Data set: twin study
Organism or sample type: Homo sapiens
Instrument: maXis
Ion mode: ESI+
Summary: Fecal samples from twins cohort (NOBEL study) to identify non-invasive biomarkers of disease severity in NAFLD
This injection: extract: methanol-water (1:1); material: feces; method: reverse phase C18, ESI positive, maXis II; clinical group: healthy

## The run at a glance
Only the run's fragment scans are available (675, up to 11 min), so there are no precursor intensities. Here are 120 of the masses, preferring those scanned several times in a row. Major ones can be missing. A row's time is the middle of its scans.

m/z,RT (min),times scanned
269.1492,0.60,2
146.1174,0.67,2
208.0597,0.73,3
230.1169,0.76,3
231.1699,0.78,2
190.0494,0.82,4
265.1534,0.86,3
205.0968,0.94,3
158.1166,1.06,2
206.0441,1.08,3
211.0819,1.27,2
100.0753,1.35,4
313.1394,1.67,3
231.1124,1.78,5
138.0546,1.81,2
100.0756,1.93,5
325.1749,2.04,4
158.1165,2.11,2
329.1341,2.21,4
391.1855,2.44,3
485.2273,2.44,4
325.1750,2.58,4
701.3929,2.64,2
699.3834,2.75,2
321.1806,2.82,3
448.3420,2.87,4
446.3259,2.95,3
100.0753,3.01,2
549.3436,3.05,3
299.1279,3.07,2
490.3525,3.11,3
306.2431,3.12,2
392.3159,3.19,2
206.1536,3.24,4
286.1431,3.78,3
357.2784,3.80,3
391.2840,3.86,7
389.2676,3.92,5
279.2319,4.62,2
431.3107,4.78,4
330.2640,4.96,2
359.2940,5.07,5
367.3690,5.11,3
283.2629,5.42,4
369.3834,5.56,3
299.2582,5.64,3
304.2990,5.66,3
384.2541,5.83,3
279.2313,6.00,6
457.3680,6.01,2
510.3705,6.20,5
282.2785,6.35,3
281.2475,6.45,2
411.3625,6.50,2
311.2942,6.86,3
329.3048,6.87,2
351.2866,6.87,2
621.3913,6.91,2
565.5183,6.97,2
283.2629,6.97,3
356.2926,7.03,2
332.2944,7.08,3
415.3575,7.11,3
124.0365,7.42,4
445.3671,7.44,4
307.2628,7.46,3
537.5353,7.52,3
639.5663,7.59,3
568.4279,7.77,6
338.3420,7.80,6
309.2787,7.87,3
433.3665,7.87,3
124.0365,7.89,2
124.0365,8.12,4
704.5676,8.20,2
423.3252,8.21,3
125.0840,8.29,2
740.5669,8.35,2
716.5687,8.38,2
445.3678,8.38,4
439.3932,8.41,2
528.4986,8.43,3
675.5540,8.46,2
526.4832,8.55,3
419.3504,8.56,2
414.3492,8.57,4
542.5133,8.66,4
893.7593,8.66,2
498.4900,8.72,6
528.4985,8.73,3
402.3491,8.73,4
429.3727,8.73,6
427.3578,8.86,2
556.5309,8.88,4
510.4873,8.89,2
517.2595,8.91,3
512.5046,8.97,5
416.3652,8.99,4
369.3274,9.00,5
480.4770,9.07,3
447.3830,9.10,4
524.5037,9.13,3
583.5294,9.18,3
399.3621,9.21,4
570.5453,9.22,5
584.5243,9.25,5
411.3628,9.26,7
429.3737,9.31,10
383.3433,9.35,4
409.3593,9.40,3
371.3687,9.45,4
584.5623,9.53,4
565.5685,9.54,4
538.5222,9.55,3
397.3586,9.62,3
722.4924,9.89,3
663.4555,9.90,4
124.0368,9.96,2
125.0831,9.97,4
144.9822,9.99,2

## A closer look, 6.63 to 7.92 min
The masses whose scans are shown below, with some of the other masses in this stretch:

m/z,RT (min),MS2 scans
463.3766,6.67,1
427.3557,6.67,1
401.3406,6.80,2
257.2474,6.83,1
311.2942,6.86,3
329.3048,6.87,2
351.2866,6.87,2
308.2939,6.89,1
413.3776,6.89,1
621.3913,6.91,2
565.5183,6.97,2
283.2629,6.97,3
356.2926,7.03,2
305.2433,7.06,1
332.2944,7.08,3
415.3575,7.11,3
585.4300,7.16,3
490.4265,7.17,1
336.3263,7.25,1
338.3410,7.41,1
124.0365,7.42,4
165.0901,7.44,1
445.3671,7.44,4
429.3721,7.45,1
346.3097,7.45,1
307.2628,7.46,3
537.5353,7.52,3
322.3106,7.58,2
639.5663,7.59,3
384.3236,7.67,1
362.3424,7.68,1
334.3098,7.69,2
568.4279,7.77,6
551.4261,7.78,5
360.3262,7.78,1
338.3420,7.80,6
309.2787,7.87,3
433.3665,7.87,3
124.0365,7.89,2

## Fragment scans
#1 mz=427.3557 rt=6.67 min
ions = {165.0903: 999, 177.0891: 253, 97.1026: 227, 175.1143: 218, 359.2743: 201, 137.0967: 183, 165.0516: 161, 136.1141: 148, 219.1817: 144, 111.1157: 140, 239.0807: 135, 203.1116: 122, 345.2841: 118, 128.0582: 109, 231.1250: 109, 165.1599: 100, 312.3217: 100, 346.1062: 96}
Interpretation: Likely formula C29H46O2 ([M+H]+, ion C29H47O2+). Much of the strong signal is not assigned to this ion.

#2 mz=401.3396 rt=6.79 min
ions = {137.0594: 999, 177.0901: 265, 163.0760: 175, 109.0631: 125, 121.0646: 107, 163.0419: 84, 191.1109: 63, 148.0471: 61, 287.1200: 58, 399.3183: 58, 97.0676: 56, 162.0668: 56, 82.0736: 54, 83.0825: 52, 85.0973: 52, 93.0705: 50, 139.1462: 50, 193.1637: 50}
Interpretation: Ion formula probably C27H45O2+.
Assigned peaks: 93.0705: C7H9+; 121.0646: C8H9O+; 137.0594: C8H9O2+; 163.0760: C10H11O2+; 177.0901: C11H13O2+

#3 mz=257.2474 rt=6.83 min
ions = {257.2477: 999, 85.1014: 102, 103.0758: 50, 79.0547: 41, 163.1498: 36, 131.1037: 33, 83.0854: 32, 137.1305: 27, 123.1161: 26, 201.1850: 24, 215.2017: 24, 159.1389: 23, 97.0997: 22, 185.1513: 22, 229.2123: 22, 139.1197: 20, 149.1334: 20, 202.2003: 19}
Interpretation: The ion is C16H33O2+.

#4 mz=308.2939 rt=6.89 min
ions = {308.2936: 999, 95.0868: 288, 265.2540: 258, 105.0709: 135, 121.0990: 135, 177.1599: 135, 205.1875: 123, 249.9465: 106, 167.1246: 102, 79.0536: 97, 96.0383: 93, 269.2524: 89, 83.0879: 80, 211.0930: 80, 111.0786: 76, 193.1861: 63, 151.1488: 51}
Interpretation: Ion formula probably C20H38NO+.

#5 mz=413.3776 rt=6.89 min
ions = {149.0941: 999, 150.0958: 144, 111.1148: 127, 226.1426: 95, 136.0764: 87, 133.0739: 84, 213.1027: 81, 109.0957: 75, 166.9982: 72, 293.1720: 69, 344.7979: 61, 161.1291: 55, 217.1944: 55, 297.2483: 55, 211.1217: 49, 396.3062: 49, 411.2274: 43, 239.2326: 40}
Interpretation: Ion formula probably C29H49O+. This scan alone may not settle the call. Much of the strong signal is not assigned to this ion.

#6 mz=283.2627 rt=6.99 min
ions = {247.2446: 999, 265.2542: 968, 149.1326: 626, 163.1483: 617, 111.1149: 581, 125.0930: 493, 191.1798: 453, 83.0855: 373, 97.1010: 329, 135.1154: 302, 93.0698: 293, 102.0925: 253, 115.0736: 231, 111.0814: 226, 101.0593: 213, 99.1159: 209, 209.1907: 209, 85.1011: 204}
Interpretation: The ion is C18H35O2+. This scan alone may not settle the call.

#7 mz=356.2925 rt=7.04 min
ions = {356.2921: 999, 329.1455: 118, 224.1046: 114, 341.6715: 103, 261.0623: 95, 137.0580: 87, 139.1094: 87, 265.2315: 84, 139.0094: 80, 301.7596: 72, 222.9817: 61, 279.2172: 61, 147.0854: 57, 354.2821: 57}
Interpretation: The ion is C22H39NNaO+. This ion alone may not settle the call.

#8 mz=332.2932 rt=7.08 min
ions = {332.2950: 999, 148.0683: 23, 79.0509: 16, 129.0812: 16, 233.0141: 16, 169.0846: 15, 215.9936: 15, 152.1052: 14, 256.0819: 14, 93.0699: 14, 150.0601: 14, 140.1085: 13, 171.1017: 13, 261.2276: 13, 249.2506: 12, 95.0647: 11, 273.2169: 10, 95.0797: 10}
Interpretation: Ion formula probably C22H38NO+. This scan alone may not settle the call.

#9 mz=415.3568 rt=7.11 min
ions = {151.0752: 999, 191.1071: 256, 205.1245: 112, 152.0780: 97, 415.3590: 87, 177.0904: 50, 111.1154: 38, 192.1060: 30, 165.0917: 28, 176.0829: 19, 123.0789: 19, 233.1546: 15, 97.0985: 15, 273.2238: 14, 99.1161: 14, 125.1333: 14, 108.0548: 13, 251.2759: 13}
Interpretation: Likely formula C28H46O2 ([M+H]+, ion C28H47O2+). Class: Prenol lipids.
Possible structures for C28H46O2 [M+H]+ (probability): CC(C)=CCCC(C)CCCC(C)CCCC1(C)CCc2cc(O)c(C)c(C)c2O1, p=28%; CC(C)=CCCC(C)CCCC(C)CCCC1(C)CCc2c(C)c(O)cc(C)c2O1, p=13%; not listed, p=59%
Assigned peaks: 151.0752: C9H11O2+; 177.0904: C11H13O2+; 191.1071: C12H15O2+; 415.3590: precursor

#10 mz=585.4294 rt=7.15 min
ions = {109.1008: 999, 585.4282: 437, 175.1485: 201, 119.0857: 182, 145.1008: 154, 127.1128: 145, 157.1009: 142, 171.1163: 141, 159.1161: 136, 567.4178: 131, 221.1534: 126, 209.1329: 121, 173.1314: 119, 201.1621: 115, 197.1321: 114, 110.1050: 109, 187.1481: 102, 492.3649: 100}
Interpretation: [M+H]+ of C40H56O3; a weak lead is Antheraxanthin, CC(C=CC=C(C)C=CC1=C(C)CC(O)CC1(C)C)=CC=CC=C(C)C=CC=C(C)C=CC12OC1(C)CC(O)CC2(C)C or something close to it. Class: Prenol lipids.
Assigned peaks: 109.1008: C8H13+; 119.0857: C9H11+; 145.1008: C11H13+; 157.1009: C12H13+; 159.1161: C12H15+; 171.1163: C13H15+; 173.1314: C13H17+; 175.1485: C13H19+; 187.1481: C14H19+; 197.1321: C15H17+; 209.1329: C16H17+; 221.1534: C14H21O2+; 567.4178: C40H55O2+; 585.4282: precursor

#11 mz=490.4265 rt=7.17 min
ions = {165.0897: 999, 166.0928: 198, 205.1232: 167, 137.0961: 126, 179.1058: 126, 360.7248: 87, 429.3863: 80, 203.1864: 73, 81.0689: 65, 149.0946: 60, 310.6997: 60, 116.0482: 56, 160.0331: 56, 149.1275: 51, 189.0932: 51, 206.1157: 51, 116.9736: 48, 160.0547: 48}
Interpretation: Ion formula probably C31H56NO3+. This scan alone may not settle the call.

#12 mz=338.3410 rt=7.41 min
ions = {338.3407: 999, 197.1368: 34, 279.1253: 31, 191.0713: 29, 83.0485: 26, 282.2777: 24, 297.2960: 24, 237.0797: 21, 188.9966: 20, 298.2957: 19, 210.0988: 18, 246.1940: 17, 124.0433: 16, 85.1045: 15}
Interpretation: Ion formula probably C22H44NO+. This scan alone may not settle the call.

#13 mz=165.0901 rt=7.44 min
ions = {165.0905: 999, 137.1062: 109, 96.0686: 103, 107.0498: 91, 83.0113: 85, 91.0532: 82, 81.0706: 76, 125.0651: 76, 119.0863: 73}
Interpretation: Likely formula C10H12O2 ([M+H]+, ion C10H13O2+).

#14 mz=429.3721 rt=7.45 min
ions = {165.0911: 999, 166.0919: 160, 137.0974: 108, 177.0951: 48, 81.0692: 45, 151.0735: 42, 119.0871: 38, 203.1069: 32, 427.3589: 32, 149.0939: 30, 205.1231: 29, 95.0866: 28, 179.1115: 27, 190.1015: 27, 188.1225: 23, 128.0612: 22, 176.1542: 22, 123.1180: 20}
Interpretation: The ion is C29H49O2+. This scan alone may not settle the call.
Assigned peaks: 81.0692: C6H9+; 165.0911: C10H13O2+

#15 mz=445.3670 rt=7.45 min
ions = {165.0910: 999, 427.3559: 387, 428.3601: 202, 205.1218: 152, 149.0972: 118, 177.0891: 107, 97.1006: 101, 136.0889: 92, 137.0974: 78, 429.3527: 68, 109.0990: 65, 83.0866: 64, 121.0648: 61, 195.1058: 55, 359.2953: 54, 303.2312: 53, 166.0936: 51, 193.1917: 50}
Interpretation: Likely formula C29H48O3 ([M+H]+, ion C29H49O3+). Class: Prenol lipids.
Possible structures for C29H48O3 [M+H]+ (probability): Cc1c(C)c2c(c(C)c1O)CCC(C)(CCCC(C)CCCC(C)CCCC(C)C=O)O2 (in silico), p=5%; Cc1c(C)c2c(c(C)c1O)CCC(C)(CCCC(C)CCCC(C)CCCC1(C)CO1)O2 (in silico), p=4%; Cc1c(C)c2c(c(C)c1O)CC(=O)C(C)(CCCC(C)CCCC(C)CCCC(C)C)O2, p=4%; Cc1c(C)c2c(c(C)c1O)CCC(C)(CCCC(C)CCCC(C)CCC1OC1(C)C)O2 (in silico), p=4%; not listed, p=83%
Assigned peaks: 97.1006: C7H13+; 121.0648: C8H9O+; 165.0910: C10H13O2+; 205.1218: C13H17O2+; 303.2312: C20H31O2+; 359.2953: C24H39O2+; 427.3559: C29H47O2+

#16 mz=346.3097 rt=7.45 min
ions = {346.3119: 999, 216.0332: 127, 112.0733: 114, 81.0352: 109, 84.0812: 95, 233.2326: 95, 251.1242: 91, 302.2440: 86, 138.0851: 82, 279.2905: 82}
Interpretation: Ion formula probably C23H40NO+. This scan alone may not settle the call.

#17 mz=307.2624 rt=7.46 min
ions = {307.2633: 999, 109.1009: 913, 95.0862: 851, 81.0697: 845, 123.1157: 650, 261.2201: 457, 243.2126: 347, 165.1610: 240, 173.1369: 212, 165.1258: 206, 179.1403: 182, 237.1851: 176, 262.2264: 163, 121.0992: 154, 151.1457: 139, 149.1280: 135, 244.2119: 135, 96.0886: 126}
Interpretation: Tentatively the lipid FA 18:3 ethyl ester (C20H34O2, [M+H]+). This scan alone may not settle the call.
Assigned peaks: 81.0697: C6H9+; 95.0862: C7H11+; 109.1009: C8H13+; 123.1157: C9H15+; 237.1851: C15H25O2+; 261.2201: C18H29O+; 307.2633: precursor

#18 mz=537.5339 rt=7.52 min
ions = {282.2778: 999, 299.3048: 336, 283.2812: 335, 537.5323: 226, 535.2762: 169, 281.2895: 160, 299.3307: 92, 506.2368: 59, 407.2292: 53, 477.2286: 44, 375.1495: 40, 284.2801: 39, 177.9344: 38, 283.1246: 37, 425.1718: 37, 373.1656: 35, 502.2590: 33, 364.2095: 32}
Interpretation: [M+H]+ of C34H68N2O2; a weak lead is N-[2-(hexadecanoylamino)ethyl]hexadecanamide, CCCCCCCCCCCCCCCC(=O)NCCNC(=O)CCCCCCCCCCCCCCC or something close to it. Class: Fatty Acyls.
Assigned peaks: 282.2778: C18H36NO+; 299.3048: C18H39N2O+; 299.3307: C20H43O+; 537.5323: precursor

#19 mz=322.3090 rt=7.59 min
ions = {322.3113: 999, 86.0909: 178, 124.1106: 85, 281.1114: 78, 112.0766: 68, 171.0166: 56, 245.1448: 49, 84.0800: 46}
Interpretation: Ion formula probably C21H40NO+. This scan alone may not settle the call.

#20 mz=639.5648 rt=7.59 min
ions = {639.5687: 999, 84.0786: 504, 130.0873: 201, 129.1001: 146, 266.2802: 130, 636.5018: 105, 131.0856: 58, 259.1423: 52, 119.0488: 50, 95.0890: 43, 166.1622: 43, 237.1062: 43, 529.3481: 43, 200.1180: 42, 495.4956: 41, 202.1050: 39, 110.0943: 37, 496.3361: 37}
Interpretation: The ion is C38H75N2O5+. This scan alone may not settle the call.

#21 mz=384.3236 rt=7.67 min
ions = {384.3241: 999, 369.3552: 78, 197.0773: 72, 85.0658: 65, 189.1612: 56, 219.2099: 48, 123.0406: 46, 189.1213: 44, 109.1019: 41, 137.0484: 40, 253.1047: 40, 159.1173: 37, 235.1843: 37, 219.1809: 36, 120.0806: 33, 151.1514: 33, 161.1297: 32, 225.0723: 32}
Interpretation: Ion formula probably C24H43NNaO+. This ion alone may not settle the call.

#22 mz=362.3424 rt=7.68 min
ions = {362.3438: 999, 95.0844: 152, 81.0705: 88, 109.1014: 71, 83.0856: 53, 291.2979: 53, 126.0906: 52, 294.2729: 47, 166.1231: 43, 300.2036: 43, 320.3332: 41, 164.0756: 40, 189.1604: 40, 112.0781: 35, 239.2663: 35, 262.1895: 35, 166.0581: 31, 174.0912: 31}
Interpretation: Likely formula C24H43NO ([M+H]+, ion C24H44NO+).

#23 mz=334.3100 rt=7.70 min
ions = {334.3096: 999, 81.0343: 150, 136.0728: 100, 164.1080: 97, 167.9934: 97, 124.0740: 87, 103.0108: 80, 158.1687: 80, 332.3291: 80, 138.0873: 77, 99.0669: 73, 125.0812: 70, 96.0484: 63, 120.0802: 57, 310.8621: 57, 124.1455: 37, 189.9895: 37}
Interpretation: Ion formula probably C22H40NO+.

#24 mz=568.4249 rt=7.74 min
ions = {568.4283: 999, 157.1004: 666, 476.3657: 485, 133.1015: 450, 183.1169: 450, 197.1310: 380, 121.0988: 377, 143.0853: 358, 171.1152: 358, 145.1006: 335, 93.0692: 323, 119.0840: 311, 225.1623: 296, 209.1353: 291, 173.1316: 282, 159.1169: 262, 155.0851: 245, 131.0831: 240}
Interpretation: Fragments with one fitting formula: 173.1316 C13H17+, 159.1169 C12H15+, 157.1004 C12H13+, 155.0851 C12H11+, 145.1006 C11H13+, 143.0853 C11H11+, 133.1015 C10H13+, 93.0692 C7H9+. No confident formula. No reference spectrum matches.

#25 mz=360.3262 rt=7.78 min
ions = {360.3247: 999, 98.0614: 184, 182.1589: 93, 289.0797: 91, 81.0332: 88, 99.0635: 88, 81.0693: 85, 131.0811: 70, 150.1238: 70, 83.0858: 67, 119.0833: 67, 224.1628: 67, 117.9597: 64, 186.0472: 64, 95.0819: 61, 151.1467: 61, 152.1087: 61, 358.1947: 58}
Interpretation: Ion formula probably C24H42NO+.

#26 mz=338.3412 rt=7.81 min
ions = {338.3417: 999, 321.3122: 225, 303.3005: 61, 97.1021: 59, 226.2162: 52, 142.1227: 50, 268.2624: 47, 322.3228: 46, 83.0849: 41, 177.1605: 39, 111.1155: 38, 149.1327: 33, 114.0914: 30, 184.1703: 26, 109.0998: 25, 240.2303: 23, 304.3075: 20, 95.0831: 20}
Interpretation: The ion is C22H44NO+. This scan alone may not settle the call.

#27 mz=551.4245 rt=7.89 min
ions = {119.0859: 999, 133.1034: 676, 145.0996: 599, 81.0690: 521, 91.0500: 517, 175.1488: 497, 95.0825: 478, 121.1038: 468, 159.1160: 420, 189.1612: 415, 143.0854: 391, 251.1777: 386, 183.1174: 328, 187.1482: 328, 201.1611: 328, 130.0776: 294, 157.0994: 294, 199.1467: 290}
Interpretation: Ion formula probably C40H55O+. Much of the strong signal is not assigned to this ion.

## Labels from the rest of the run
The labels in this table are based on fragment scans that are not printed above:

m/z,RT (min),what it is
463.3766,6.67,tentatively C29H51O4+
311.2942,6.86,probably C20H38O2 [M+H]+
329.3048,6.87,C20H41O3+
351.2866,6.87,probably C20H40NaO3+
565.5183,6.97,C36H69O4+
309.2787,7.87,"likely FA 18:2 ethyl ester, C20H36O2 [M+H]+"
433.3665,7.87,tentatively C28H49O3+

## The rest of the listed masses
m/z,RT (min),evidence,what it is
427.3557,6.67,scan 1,probably C29H46O2 [M+H]+ (the spectrum may be mixed)
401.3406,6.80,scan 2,tentatively C27H45O2+
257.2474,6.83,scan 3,probably C16H33O2+
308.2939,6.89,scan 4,tentatively C20H38NO+
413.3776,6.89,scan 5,tentatively C29H49O+ (the spectrum may be mixed)
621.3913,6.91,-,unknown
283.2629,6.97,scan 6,probably C18H35O2+
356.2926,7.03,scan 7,probably C22H39NNaO+
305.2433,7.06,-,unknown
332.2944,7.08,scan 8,tentatively C22H38NO+
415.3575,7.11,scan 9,probably C28H46O2 [M+H]+
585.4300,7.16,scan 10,"tentatively Antheraxanthin or an isomer, C40H56O3 [M+H]+"
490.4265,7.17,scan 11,tentatively C31H56NO3+
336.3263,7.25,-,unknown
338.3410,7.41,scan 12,tentatively C22H44NO+
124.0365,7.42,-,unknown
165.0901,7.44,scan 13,probably C10H12O2 [M+H]+
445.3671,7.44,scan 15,probably C29H48O3 [M+H]+
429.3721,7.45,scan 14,probably C29H49O2+
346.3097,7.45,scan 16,tentatively C23H40NO+
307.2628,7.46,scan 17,"tentatively FA 18:3 ethyl ester, C20H34O2 [M+H]+"
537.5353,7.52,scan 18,"tentatively N-[2-(hexadecanoylamino)ethyl]hexadecanamide or an isomer, C34H68N2O2 [M+H]+, usually a lab contaminant"
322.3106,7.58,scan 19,tentatively C21H40NO+
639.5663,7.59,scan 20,probably C38H75N2O5+
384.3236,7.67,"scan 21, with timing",probably [M+Na]+ of the molecule that gives 362.3424 (C24H43NO)
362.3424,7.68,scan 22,probably C24H43NO [M+H]+
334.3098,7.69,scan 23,tentatively C22H40NO+
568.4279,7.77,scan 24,unknown
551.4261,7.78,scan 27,tentatively C40H55O+ (the spectrum may be mixed)
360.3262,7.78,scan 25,tentatively C24H42NO+
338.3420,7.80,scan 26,probably C22H44NO+
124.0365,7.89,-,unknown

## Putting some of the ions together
- At 7.68 min, 2 masses probably come from one molecule, C24H43NO: 362.3424 [M+H]+ and 384.3236 [M+Na]+.